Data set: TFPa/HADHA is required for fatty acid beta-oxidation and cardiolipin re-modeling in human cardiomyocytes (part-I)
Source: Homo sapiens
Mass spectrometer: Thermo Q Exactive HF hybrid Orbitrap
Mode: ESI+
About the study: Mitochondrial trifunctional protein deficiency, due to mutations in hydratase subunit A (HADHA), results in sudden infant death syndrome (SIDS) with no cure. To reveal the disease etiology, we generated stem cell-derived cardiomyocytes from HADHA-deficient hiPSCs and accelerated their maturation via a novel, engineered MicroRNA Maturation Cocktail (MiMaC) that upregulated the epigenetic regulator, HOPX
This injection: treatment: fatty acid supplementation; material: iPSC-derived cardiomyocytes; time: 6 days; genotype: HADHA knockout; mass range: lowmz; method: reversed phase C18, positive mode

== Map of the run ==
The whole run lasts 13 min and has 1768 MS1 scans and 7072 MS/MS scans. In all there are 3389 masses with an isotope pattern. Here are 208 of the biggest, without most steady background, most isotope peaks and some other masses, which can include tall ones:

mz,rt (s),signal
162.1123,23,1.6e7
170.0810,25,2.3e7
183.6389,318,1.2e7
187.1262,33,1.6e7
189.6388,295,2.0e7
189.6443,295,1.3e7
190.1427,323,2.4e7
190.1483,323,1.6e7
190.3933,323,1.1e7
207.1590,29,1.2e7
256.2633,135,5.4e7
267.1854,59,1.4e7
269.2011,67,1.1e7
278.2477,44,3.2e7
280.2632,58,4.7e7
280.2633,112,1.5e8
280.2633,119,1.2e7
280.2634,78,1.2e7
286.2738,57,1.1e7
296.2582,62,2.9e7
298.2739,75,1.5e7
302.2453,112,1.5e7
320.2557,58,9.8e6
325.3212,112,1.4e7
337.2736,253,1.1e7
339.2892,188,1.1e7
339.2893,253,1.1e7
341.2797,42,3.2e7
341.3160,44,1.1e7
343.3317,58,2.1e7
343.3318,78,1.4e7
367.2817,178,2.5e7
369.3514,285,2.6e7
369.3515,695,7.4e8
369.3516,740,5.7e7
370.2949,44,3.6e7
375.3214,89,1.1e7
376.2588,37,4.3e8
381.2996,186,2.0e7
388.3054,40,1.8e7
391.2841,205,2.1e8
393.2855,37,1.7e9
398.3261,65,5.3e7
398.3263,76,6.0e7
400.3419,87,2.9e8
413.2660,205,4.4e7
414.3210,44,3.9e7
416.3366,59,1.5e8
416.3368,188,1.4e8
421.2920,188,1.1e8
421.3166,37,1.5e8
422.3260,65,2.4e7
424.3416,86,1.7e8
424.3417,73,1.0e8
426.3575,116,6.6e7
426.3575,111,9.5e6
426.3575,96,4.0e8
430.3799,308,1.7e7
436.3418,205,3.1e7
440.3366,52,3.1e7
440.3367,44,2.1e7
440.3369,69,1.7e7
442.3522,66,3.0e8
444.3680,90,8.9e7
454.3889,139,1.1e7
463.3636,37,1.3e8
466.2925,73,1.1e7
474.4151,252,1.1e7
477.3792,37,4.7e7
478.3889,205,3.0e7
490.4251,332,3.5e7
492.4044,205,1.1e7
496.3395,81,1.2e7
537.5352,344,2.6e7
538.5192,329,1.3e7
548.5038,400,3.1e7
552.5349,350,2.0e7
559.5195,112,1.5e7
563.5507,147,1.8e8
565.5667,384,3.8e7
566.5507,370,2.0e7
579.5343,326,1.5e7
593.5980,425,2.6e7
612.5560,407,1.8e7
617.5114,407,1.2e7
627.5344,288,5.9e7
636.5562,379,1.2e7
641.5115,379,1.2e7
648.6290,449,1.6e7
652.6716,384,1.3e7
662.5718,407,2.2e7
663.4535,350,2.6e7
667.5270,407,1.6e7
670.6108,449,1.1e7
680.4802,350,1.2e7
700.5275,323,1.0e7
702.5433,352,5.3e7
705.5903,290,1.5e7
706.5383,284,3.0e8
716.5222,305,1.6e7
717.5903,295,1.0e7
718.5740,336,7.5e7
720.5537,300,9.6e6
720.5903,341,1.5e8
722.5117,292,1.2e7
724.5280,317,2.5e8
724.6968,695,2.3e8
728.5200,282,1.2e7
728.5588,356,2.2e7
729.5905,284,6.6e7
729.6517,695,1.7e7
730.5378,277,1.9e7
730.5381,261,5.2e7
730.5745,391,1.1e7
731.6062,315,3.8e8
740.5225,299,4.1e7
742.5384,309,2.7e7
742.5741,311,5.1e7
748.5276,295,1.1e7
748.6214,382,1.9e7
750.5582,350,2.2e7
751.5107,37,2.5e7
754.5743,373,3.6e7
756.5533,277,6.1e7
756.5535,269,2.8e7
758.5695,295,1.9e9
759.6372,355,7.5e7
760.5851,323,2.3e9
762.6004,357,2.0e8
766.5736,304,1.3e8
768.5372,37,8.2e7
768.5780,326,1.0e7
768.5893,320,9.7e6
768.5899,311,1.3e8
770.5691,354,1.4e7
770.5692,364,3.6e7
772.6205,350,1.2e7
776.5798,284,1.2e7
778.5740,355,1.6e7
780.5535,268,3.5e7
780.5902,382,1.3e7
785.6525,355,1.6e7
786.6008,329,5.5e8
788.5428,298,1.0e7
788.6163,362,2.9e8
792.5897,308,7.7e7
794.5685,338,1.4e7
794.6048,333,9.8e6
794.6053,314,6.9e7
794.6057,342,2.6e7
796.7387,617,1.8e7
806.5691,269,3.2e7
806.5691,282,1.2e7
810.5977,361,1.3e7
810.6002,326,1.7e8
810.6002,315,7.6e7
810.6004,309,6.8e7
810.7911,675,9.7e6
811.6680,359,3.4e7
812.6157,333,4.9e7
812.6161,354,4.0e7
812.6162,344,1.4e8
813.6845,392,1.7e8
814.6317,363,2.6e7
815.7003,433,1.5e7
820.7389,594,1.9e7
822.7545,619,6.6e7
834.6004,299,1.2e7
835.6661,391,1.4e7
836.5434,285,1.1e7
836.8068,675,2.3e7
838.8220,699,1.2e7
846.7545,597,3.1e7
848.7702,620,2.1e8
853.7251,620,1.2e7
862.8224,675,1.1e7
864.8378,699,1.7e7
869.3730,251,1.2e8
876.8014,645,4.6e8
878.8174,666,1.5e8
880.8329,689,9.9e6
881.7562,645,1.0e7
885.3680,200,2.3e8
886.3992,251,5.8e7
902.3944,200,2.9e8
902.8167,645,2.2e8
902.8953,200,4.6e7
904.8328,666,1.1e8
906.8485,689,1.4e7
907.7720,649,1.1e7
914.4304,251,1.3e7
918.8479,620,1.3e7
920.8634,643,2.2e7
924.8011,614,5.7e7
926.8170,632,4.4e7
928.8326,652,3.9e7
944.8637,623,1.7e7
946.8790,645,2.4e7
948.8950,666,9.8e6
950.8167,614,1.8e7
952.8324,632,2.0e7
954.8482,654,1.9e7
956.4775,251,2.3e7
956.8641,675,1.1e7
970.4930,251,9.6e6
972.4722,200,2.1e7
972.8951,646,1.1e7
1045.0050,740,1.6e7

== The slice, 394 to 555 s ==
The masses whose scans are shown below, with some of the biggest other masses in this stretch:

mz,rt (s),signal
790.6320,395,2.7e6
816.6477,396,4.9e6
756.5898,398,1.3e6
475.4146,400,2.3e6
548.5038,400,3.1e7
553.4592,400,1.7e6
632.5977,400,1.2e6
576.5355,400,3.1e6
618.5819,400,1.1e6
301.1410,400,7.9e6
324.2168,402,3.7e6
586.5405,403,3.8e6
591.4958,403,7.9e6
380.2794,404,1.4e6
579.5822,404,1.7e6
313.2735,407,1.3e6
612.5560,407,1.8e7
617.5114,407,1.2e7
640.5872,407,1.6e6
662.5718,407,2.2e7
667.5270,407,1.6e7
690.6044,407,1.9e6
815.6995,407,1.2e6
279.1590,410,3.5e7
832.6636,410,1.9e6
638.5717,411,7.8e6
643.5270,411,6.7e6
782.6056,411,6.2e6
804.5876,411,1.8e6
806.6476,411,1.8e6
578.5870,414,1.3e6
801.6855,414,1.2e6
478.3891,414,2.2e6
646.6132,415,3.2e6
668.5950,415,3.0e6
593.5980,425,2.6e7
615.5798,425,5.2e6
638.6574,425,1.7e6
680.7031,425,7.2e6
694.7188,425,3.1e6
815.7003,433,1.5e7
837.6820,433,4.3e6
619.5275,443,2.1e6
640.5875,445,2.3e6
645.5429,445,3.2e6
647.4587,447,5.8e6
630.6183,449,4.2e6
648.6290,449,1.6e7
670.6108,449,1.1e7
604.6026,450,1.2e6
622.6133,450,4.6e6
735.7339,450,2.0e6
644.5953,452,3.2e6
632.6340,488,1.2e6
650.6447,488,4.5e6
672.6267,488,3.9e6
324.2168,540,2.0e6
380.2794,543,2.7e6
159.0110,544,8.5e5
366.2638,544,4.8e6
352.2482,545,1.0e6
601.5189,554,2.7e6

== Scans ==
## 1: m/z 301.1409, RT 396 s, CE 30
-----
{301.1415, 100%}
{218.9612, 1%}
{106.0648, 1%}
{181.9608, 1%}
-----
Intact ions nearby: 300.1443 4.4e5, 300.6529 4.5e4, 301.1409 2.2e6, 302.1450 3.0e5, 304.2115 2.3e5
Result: The ion is C16H22NaO4+. Another ion of the same compound would help confirm this.

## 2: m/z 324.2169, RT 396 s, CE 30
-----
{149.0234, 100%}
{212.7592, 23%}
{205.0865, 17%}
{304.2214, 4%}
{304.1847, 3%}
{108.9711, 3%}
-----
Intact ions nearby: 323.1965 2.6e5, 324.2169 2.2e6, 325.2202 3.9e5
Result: C18H30NO4+; most likely C18H26O4 as [M+NH4]+. No structure assigned. Estimated probability 0.95.
Ranked candidates for C18H26O4 [M+NH4]+: 1-O-butyl 2-O-hexyl benzene-1,2-dicarboxylate, CCCCCCOC(=O)c1ccccc1C(=O)OCCCC (0.13); none of these (0.87)

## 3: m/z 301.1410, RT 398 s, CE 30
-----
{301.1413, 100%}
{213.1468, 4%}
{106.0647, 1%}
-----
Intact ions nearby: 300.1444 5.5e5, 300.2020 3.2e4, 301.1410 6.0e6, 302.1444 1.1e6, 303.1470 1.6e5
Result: The ion is C16H22NaO4+. Another ion of the same compound would help confirm this.

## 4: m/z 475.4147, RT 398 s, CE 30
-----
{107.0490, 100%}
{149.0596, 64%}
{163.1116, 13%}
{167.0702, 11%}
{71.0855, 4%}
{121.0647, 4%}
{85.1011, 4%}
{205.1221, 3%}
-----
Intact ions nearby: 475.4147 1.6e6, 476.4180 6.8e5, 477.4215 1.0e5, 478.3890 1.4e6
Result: Likely octadecyl 3-(3-tert-butyl-4-hydroxyphenyl)propanoate, CCCCCCCCCCCCCCCCCCOC(=O)CCc1ccc(O)c(C(C)(C)C)c1 or a close isomer (C31H54O3, [M+H]+). Estimated probability 0.71.

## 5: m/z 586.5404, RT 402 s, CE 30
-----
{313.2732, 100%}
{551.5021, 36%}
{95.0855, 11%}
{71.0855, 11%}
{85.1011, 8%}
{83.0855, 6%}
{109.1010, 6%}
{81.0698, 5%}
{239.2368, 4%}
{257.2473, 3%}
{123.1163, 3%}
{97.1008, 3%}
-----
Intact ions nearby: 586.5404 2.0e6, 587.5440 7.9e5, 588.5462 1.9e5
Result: diacylglycerol; DG 16:0_16:0; C35H68O5; [M+NH4]+.

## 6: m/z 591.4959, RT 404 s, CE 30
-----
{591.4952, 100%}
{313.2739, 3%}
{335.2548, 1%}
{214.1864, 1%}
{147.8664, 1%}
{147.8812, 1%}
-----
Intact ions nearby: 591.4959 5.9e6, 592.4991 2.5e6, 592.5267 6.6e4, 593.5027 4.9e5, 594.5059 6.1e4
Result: Comes out with scan 5, and the two masses fit one molecule, C35H68O5, as [M+NH4]+ there and [M+Na]+ here. That would make the ion C35H68NaO5+.

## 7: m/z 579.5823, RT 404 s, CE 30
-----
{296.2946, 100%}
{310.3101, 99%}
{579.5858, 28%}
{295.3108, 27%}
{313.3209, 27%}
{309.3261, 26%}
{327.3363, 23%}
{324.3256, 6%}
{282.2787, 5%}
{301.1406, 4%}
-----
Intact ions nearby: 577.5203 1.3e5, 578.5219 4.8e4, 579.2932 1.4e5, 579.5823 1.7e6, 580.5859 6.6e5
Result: Likely N-[2-(heptadecanoylamino)ethyl]octadecanamide, CCCCCCCCCCCCCCCCCC(=O)NCCNC(=O)CCCCCCCCCCCCCCCC or a close isomer (C37H74N2O2, [M+H]+). Estimated probability 0.74.

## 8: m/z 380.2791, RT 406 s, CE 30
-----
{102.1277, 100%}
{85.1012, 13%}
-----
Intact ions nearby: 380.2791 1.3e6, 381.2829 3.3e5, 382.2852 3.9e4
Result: Best ion formula, uncertain: C22H38NO4+. Estimated probability 0.82.

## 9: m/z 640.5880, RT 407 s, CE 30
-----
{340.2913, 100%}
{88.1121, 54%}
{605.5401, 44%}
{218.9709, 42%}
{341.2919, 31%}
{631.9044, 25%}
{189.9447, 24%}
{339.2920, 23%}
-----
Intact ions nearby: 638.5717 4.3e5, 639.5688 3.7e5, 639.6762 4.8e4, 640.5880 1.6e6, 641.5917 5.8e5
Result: The ion is C39H78NO5+. Some main peaks are unassigned, so the spectrum may be mixed.

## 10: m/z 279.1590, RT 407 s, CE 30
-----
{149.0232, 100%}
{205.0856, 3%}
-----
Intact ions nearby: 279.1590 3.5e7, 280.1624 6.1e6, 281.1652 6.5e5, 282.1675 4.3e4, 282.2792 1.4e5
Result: C16H23O4+; most likely C16H22O4 as [M+H]+. No structure assigned. Estimated probability 0.77.
Ranked candidates for C16H22O4 [M+H]+: Dibutyl phthalate, CCCCOC(=O)c1ccccc1C(=O)OCCCC (0.44); Diisobutyl phthalate, CC(C)COC(=O)c1ccccc1C(=O)OCC(C)C (0.09); Octyl hydrogen phthalate, CCCCCCCCOC(=O)c1ccccc1C(=O)O (0.07); none of these (0.40)

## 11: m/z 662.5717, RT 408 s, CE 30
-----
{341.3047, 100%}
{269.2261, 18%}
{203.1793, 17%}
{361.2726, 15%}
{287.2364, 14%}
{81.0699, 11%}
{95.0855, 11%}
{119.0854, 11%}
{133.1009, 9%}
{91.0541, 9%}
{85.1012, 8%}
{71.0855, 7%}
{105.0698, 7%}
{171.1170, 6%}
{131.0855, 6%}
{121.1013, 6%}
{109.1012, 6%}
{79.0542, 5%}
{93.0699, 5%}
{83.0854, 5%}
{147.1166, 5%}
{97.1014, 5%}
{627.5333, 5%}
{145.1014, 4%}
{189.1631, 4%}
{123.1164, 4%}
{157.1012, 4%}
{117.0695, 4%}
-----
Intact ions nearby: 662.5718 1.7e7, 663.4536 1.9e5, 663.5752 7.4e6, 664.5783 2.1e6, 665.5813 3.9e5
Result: Fragments are those of a diacylglycerol. Mass fits DG 18:0_20:4, C41H72O5, as [M+NH4]+.

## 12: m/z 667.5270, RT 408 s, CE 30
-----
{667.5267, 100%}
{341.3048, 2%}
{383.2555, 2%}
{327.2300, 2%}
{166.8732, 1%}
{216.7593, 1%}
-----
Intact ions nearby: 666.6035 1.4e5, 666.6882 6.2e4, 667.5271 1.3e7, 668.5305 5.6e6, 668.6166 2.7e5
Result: Comes out with scan 11, and together they fit one molecule, C41H72O5, as [M+NH4]+ there and [M+Na]+ here. That would make the ion C41H72NaO5+.

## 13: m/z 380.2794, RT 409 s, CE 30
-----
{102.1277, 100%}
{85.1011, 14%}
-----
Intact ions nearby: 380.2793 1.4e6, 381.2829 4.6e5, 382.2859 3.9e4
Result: Best ion formula, uncertain: C22H38NO4+. Estimated probability 0.82.

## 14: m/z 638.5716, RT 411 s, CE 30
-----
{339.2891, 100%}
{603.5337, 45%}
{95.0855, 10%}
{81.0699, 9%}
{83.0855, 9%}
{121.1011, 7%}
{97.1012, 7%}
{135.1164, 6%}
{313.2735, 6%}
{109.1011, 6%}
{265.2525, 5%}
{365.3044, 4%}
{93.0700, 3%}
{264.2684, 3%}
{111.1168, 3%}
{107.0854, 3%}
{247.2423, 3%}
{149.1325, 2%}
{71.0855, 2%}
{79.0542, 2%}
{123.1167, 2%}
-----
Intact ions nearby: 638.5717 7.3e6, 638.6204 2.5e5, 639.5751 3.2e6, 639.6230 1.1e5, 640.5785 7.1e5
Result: diacylglycerol; DG 18:1_18:1; C39H72O5; [M+NH4]+.

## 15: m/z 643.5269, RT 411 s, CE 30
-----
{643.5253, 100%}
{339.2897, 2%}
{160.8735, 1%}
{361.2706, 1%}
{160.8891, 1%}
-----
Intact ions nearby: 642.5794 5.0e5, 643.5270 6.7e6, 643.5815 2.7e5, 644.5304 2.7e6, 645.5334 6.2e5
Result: Elutes with scan 14, and together they fit one molecule, C39H72O5, as [M+NH4]+ there and [M+Na]+ here. That would make the ion C39H72NaO5+.

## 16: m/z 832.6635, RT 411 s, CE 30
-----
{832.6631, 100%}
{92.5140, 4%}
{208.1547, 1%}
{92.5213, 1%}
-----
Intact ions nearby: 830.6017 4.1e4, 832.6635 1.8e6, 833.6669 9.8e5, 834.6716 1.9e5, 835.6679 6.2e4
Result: The ion is C48H91NNaO8+. Another ion of the same compound would help confirm this.

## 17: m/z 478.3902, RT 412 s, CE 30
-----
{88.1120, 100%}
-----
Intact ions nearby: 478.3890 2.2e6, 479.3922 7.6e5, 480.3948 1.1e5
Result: The ion is C29H52NO4+. This scan alone may not settle the call. Estimated probability 0.91.

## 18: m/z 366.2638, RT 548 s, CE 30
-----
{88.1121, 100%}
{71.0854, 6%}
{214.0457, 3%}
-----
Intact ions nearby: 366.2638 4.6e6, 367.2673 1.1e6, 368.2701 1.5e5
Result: Best ion formula, uncertain: C21H36NO4+. Estimated probability 0.90.

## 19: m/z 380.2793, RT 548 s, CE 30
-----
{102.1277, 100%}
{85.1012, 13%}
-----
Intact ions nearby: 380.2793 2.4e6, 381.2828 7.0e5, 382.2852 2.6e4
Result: Best ion formula, uncertain: C22H38NO4+. Estimated probability 0.82.

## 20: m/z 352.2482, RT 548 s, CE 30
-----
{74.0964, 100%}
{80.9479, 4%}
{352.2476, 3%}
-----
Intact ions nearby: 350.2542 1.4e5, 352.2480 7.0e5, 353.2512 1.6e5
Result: Best ion formula, uncertain: C20H34NO4+. Estimated probability 0.82.

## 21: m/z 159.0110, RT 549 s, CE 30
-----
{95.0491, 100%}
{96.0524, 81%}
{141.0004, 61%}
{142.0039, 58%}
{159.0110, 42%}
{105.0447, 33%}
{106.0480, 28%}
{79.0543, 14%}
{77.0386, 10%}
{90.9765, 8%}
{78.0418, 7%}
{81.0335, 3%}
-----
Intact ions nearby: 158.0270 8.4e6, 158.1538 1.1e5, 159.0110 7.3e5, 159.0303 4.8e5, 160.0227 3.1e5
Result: Losses from the precursor: H2O to 141.0004, SO3 to 79.0543. C6H6O3S, seen as [M+H]+; assigned to Benzenesulfonic acid, O=S(=O)(O)c1ccccc1.

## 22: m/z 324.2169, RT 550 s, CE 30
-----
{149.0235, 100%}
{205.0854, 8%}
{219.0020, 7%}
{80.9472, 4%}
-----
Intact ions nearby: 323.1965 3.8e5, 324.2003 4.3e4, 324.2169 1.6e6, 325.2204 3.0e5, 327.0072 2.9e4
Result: C18H30NO4+; most likely C18H26O4 as [M+NH4]+. No structure assigned. Estimated probability 0.98.
Ranked candidates for C18H26O4 [M+NH4]+: 1-O-butyl 2-O-hexyl benzene-1,2-dicarboxylate, CCCCCCOC(=O)c1ccccc1C(=O)OCCCC (0.12); none of these (0.88)

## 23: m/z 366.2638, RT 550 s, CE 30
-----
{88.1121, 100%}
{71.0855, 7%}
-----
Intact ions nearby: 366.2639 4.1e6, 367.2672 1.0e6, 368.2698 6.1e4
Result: Best ion formula, uncertain: C21H36NO4+. Estimated probability 0.74.

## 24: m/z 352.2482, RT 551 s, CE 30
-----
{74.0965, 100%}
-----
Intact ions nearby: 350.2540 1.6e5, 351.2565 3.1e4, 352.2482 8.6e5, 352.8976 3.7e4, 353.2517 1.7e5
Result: The ion is C20H34NO4+. This scan alone may not settle the call. Estimated probability 0.90.

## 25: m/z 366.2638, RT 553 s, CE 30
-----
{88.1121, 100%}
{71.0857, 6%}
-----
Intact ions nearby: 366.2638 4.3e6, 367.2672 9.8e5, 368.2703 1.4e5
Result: Best ion formula, uncertain: C21H36NO4+. Estimated probability 0.74.

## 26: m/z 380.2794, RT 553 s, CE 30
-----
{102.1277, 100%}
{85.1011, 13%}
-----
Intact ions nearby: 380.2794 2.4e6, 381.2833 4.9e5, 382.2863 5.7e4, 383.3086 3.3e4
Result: Best ion formula, uncertain: C22H38NO4+. Estimated probability 0.82.

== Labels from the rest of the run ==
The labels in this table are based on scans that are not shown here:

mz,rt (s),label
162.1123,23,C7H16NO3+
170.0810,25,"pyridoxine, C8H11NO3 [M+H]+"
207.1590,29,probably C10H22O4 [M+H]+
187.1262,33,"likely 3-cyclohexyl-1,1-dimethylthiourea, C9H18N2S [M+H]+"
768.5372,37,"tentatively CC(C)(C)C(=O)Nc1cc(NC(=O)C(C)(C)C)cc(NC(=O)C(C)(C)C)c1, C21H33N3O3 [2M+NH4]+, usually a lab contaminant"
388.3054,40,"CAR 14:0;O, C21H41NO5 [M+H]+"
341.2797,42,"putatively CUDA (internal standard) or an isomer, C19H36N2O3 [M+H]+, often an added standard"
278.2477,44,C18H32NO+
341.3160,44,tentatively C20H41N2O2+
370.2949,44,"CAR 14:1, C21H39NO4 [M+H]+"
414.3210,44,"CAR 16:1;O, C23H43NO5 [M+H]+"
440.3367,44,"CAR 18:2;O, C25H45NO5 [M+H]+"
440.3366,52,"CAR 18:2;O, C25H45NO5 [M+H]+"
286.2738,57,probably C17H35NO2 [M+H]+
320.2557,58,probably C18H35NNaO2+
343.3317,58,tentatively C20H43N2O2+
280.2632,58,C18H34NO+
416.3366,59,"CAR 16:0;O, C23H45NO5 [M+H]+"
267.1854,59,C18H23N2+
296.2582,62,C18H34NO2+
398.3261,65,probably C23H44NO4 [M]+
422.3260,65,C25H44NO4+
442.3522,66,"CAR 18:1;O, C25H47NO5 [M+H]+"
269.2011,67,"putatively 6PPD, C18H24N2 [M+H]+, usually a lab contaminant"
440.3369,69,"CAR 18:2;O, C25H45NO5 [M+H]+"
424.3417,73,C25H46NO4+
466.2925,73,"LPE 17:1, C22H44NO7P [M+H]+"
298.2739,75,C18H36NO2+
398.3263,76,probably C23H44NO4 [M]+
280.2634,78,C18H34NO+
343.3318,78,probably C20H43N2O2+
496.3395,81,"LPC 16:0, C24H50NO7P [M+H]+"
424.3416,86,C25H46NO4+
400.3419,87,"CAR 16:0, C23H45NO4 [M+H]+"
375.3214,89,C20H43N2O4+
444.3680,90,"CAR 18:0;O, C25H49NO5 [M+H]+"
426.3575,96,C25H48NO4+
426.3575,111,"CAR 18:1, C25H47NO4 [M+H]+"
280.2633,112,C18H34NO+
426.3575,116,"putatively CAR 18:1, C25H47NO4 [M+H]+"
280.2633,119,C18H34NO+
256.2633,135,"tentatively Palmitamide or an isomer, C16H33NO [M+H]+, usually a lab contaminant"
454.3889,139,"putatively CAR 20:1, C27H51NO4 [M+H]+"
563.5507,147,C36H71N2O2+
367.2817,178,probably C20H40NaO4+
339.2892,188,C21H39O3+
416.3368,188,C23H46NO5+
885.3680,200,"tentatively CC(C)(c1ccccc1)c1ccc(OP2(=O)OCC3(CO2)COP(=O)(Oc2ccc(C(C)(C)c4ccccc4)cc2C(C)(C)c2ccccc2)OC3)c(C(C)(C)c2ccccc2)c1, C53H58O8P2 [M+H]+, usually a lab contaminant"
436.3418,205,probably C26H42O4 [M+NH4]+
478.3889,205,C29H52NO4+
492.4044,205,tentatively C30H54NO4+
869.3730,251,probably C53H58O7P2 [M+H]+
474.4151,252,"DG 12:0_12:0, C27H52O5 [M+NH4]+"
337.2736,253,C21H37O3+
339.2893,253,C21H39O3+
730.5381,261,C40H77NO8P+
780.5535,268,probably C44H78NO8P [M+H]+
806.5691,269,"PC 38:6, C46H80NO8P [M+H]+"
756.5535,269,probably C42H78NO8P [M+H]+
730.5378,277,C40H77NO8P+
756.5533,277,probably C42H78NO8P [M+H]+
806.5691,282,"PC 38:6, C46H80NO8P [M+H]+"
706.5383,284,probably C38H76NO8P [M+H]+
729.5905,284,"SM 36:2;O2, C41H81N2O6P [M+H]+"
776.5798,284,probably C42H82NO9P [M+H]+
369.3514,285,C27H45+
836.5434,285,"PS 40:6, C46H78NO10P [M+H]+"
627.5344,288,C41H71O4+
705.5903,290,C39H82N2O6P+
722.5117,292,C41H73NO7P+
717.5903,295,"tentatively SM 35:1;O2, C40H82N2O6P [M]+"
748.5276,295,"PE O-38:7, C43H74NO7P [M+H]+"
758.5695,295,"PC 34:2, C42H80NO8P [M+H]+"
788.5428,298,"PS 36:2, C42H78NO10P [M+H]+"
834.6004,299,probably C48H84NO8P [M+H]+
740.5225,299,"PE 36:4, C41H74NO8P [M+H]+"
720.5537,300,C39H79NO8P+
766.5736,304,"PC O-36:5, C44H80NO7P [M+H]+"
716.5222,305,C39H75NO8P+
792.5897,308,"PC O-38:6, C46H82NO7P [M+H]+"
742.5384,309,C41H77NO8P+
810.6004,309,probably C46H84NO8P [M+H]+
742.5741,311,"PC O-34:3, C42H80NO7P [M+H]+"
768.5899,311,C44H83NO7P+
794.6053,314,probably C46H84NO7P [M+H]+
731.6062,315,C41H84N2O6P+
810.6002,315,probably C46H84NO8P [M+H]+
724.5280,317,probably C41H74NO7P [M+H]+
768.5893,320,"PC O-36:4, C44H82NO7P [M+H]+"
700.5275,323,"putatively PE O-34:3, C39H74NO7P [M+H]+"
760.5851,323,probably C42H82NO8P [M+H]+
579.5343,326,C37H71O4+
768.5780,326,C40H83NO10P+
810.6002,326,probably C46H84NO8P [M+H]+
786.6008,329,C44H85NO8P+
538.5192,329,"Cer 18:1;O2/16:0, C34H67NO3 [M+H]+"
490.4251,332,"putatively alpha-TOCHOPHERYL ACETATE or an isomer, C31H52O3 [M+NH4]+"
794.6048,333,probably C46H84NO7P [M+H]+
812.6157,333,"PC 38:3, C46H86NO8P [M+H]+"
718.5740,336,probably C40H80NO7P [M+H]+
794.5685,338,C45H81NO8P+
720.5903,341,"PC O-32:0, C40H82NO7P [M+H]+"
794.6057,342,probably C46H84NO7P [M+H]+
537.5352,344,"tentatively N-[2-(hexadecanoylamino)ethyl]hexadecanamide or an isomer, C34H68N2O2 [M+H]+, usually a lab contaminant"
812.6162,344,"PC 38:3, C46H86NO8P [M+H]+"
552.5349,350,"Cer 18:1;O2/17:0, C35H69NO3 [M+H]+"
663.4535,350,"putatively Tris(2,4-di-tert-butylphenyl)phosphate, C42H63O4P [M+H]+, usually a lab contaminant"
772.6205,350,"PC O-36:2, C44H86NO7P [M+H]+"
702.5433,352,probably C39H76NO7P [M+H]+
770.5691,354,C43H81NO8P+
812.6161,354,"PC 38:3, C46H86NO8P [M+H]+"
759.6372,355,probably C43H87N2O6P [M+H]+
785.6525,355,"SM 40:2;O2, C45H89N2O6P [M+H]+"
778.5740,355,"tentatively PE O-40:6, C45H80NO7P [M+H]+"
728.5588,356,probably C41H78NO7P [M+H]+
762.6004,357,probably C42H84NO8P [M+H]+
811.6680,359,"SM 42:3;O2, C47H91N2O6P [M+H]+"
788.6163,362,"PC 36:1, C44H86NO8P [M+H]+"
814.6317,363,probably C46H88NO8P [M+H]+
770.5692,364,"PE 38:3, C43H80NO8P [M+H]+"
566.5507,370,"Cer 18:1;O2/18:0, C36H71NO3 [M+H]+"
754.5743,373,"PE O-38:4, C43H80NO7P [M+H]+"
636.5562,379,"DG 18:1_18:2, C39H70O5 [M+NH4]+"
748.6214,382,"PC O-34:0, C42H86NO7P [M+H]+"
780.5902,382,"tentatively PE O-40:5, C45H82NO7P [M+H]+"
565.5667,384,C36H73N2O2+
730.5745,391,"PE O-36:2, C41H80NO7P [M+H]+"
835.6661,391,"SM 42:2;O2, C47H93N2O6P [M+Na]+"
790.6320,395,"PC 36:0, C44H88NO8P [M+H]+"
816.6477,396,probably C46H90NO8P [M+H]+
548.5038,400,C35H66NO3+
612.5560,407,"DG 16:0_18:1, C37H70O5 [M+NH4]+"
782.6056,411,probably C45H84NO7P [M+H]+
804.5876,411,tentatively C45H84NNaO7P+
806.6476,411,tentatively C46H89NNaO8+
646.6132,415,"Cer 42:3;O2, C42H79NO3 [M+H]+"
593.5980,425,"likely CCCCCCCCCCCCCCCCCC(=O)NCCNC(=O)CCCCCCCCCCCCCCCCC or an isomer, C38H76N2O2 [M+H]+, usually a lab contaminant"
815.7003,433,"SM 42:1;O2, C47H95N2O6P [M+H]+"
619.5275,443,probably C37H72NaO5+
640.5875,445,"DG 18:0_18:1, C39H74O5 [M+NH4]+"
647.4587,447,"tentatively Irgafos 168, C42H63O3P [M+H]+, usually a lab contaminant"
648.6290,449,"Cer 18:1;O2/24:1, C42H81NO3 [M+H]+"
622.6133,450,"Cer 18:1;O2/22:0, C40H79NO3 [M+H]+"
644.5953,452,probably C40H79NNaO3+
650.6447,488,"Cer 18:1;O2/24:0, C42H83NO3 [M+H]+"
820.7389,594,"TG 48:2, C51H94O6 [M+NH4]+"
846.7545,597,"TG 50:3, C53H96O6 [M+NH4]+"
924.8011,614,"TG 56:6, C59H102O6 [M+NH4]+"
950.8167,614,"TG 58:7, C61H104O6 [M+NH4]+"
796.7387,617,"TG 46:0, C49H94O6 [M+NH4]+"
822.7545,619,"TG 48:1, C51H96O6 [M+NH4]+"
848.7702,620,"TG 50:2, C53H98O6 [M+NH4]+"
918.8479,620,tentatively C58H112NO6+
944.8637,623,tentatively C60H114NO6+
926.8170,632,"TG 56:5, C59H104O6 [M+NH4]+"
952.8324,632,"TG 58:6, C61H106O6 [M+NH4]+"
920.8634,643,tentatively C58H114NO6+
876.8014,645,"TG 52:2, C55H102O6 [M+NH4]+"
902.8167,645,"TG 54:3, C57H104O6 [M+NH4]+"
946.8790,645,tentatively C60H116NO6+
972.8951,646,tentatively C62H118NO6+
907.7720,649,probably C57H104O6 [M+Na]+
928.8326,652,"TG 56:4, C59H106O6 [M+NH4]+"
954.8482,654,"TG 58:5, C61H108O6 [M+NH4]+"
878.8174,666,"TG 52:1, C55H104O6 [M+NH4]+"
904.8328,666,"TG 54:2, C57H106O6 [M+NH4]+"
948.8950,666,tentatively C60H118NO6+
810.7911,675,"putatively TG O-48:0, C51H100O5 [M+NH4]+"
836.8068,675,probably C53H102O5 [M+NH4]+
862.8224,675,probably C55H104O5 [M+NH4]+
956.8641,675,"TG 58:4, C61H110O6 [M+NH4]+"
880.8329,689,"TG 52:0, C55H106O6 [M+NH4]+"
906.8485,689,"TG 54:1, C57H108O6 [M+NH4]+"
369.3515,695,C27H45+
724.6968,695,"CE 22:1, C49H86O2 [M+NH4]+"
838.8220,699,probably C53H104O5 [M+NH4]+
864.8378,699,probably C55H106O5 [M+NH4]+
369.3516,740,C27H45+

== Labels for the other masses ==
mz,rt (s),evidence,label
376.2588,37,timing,"probably [M+H]+ of the molecule that gives 768.5372 (C21H33N3O3), usually a lab contaminant"
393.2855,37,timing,"probably [M+NH4]+ of the molecule that gives 768.5372 (C21H33N3O3), usually a lab contaminant"
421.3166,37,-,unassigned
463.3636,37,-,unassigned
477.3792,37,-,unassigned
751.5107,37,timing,"probably [2M+H]+ of the molecule that gives 768.5372 (C21H33N3O3), usually a lab contaminant"
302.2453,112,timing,probably [M+Na]+ of the molecule that gives 280.2633 (C18H33NO)
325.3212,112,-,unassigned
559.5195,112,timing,probably [2M+H]+ of the molecule that gives 280.2633 (C18H33NO)
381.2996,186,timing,probably [M+H-H2O]+ of the molecule that gives 416.3368 (C23H42O5)
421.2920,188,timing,probably [M+Na]+ of the molecule that gives 416.3368 (C23H42O5)
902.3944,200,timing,"probably [M+NH4]+ of the molecule that gives 885.3680 (C53H58O8P2), usually a lab contaminant"
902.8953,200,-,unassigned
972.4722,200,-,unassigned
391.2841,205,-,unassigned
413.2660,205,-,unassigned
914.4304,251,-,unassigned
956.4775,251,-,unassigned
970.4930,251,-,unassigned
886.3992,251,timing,probably [M+NH4]+ of the molecule that gives 869.3730 (C53H58O7P2)
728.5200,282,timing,probably [M+Na]+ of the molecule that gives 706.5383 (C38H76NO8P)
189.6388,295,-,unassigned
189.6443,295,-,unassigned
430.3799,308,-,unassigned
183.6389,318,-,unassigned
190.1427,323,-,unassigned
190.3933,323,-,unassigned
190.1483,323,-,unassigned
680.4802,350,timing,"probably [M+NH4]+ of the molecule that gives 663.4535 (putatively Tris(2,4-di-tert-butylphenyl)phosphate), usually a lab contaminant"
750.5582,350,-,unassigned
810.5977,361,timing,probably [M+Na]+ of the molecule that gives 788.6163 (PC 36:1)
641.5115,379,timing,probably [M+Na]+ of the molecule that gives 636.5562 (DG 18:1_18:2)
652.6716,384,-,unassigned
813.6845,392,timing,probably [M+H]+ of the molecule that gives 835.6661 (SM 42:2;O2)
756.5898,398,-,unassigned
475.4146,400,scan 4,"likely octadecyl 3-(3-tert-butyl-4-hydroxyphenyl)propanoate or an isomer, C31H54O3 [M+H]+, usually a lab contaminant"
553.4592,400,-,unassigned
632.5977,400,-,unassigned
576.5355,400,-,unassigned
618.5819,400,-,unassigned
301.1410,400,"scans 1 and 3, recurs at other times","probably C16H22NaO4+ (perhaps background, or a peak's tail)"
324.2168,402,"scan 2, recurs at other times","probably C18H26O4 [M+NH4]+ (perhaps background, or a peak's tail)"
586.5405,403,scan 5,"DG 16:0_16:0, C35H68O5 [M+NH4]+"
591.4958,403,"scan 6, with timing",probably [M+Na]+ of the molecule that gives 586.5405 (DG 16:0_16:0)
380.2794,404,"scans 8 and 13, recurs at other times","tentatively C22H38NO4+ (perhaps background, or a peak's tail)"
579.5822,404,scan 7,"likely N-[2-(heptadecanoylamino)ethyl]octadecanamide or an isomer, C37H74N2O2 [M+H]+, usually a lab contaminant"
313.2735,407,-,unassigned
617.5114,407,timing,probably [M+Na]+ of the molecule that gives 612.5560 (DG 16:0_18:1)
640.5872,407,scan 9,probably C39H78NO5+ (the spectrum may be mixed)
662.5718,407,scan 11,"DG 18:0_20:4, C41H72O5 [M+NH4]+"
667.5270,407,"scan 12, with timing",probably [M+Na]+ of the molecule that gives 662.5718 (DG 18:0_20:4)
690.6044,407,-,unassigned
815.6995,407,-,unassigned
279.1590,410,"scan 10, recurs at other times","probably C16H22O4 [M+H]+ (perhaps background, or a peak's tail)"
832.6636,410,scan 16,probably C48H91NNaO8+
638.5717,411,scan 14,"DG 18:1_18:1, C39H72O5 [M+NH4]+"
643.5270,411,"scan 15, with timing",probably [M+Na]+ of the molecule that gives 638.5717 (DG 18:1_18:1)
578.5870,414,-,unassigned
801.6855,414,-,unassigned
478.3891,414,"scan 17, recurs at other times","probably C29H52NO4+ (perhaps background, or a peak's tail)"
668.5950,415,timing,probably [M+Na]+ of the molecule that gives 646.6132 (Cer 42:3;O2)
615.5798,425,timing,"probably [M+Na]+ of the molecule that gives 593.5980 (C38H76N2O2), usually a lab contaminant"
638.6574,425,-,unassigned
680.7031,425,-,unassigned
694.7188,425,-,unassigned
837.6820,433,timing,probably [M+Na]+ of the molecule that gives 815.7003 (SM 42:1;O2)
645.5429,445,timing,probably [M+Na]+ of the molecule that gives 640.5875 (DG 18:0_18:1)
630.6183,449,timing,probably [M+H-H2O]+ of the molecule that gives 648.6290 (Cer 18:1;O2/24:1)
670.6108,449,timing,probably [M+Na]+ of the molecule that gives 648.6290 (Cer 18:1;O2/24:1)
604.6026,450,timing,probably [M+H-H2O]+ of the molecule that gives 622.6133 (Cer 18:1;O2/22:0)
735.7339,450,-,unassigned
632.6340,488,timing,probably [M+H-H2O]+ of the molecule that gives 650.6447 (Cer 18:1;O2/24:0)
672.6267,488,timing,probably [M+Na]+ of the molecule that gives 650.6447 (Cer 18:1;O2/24:0)
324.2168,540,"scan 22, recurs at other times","probably C18H26O4 [M+NH4]+ (perhaps background, or a peak's tail)"
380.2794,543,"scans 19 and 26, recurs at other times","tentatively C22H38NO4+ (perhaps background, or a peak's tail)"
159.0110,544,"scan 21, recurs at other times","likely Benzenesulfonic acid, C6H6O3S [M+H]+, usually a lab contaminant (perhaps background, or a peak's tail)"
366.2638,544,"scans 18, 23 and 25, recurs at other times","tentatively C21H36NO4+ (perhaps background, or a peak's tail)"
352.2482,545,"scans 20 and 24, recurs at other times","tentatively C20H34NO4+ (perhaps background, or a peak's tail)"
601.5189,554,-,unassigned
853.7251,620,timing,probably [M+Na]+ of the molecule that gives 848.7702 (TG 50:2)
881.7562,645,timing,probably [M+Na]+ of the molecule that gives 876.8014 (TG 52:2)
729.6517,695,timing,probably [M+Na]+ of the molecule that gives 724.6968 (CE 22:1)
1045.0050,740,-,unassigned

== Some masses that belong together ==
- At 37 s, 4 masses probably come from one molecule, tentatively CC(C)(C)C(=O)Nc1cc(NC(=O)C(C)(C)C)cc(NC(=O)C(C)(C)C)c1 (C21H33N3O3), usually a lab contaminant: 768.5372 [2M+NH4]+, 376.2588 [M+H]+, 393.2855 [M+NH4]+ and 751.5107 [2M+H]+.
- At 112 s, 3 masses probably come from one molecule, C18H33NO: 280.2633 [M+H]+, 302.2453 [M+Na]+ and 559.5195 [2M+H]+.
- At 188 s, 3 masses probably come from one molecule, C23H42O5: 416.3368 [M+NH4]+, 421.2920 [M+Na]+ and 381.2996 [M+H-H2O]+.
- At 200 s, 2 masses probably come from one molecule, tentatively CC(C)(c1ccccc1)c1ccc(OP2(=O)OCC3(CO2)COP(=O)(Oc2ccc(C(C)(C)c4ccccc4)cc2C(C)(C)c2ccccc2)OC3)c(C(C)(C)c2ccccc2)c1 (C53H58O8P2), usually a lab contaminant: 885.3680 [M+H]+ and 902.3944 [M+NH4]+.
- At 251 s, 2 masses probably come from one molecule, C53H58O7P2: 869.3730 [M+H]+ and 886.3992 [M+NH4]+.
- At 284 s, 2 masses probably come from one molecule, C38H76NO8P: 706.5383 [M+H]+ and 728.5200 [M+Na]+.
- At 350 s, 2 masses probably come from one molecule, putatively Tris(2,4-di-tert-butylphenyl)phosphate (C42H63O4P), usually a lab contaminant: 663.4535 [M+H]+ and 680.4802 [M+NH4]+.
- At 362 s, 2 masses probably come from one molecule, PC 36:1 (C44H86NO8P): 788.6163 [M+H]+ and 810.5977 [M+Na]+.
- At 379 s, 2 masses probably come from one molecule, DG 18:1_18:2 (C39H70O5): 636.5562 [M+NH4]+ and 641.5115 [M+Na]+.
- At 391 s, 2 masses probably come from one molecule, SM 42:2;O2 (C47H93N2O6P): 835.6661 [M+Na]+ and 813.6845 [M+H]+.
- At 403 s, 2 masses probably come from one molecule, DG 16:0_16:0 (C35H68O5): 586.5405 [M+NH4]+ and 591.4958 [M+Na]+.
- At 407 s, 2 masses probably come from one molecule, DG 18:0_20:4 (C41H72O5): 662.5718 [M+NH4]+ and 667.5270 [M+Na]+.
- At 407 s, 2 masses probably come from one molecule, DG 16:0_18:1 (C37H70O5): 612.5560 [M+NH4]+ and 617.5114 [M+Na]+.
- At 411 s, 2 masses probably come from one molecule, DG 18:1_18:1 (C39H72O5): 638.5717 [M+NH4]+ and 643.5270 [M+Na]+.
- At 415 s, 2 masses probably come from one molecule, Cer 42:3;O2 (C42H79NO3): 646.6132 [M+H]+ and 668.5950 [M+Na]+.
- At 425 s, 2 masses probably come from one molecule, likely CCCCCCCCCCCCCCCCCC(=O)NCCNC(=O)CCCCCCCCCCCCCCCCC or an isomer (C38H76N2O2), usually a lab contaminant: 593.5980 [M+H]+ and 615.5798 [M+Na]+.
- At 433 s, 2 masses probably come from one molecule, SM 42:1;O2 (C47H95N2O6P): 815.7003 [M+H]+ and 837.6820 [M+Na]+.
- At 445 s, 2 masses probably come from one molecule, DG 18:0_18:1 (C39H74O5): 640.5875 [M+NH4]+ and 645.5429 [M+Na]+.
- At 449 s, 3 masses probably come from one molecule, Cer 18:1;O2/24:1 (C42H81NO3): 648.6290 [M+H]+, 670.6108 [M+Na]+ and 630.6183 [M+H-H2O]+.
- At 450 s, 2 masses probably come from one molecule, Cer 18:1;O2/22:0 (C40H79NO3): 622.6133 [M+H]+ and 604.6026 [M+H-H2O]+.
- At 488 s, 3 masses probably come from one molecule, Cer 18:1;O2/24:0 (C42H83NO3): 650.6447 [M+H]+, 672.6267 [M+Na]+ and 632.6340 [M+H-H2O]+.
- At 620 s, 2 masses probably come from one molecule, TG 50:2 (C53H98O6): 848.7702 [M+NH4]+ and 853.7251 [M+Na]+.
- At 645 s, 2 masses probably come from one molecule, TG 52:2 (C55H102O6): 876.8014 [M+NH4]+ and 881.7562 [M+Na]+.
- At 695 s, 2 masses probably come from one molecule, CE 22:1 (C49H86O2): 724.6968 [M+NH4]+ and 729.6517 [M+Na]+.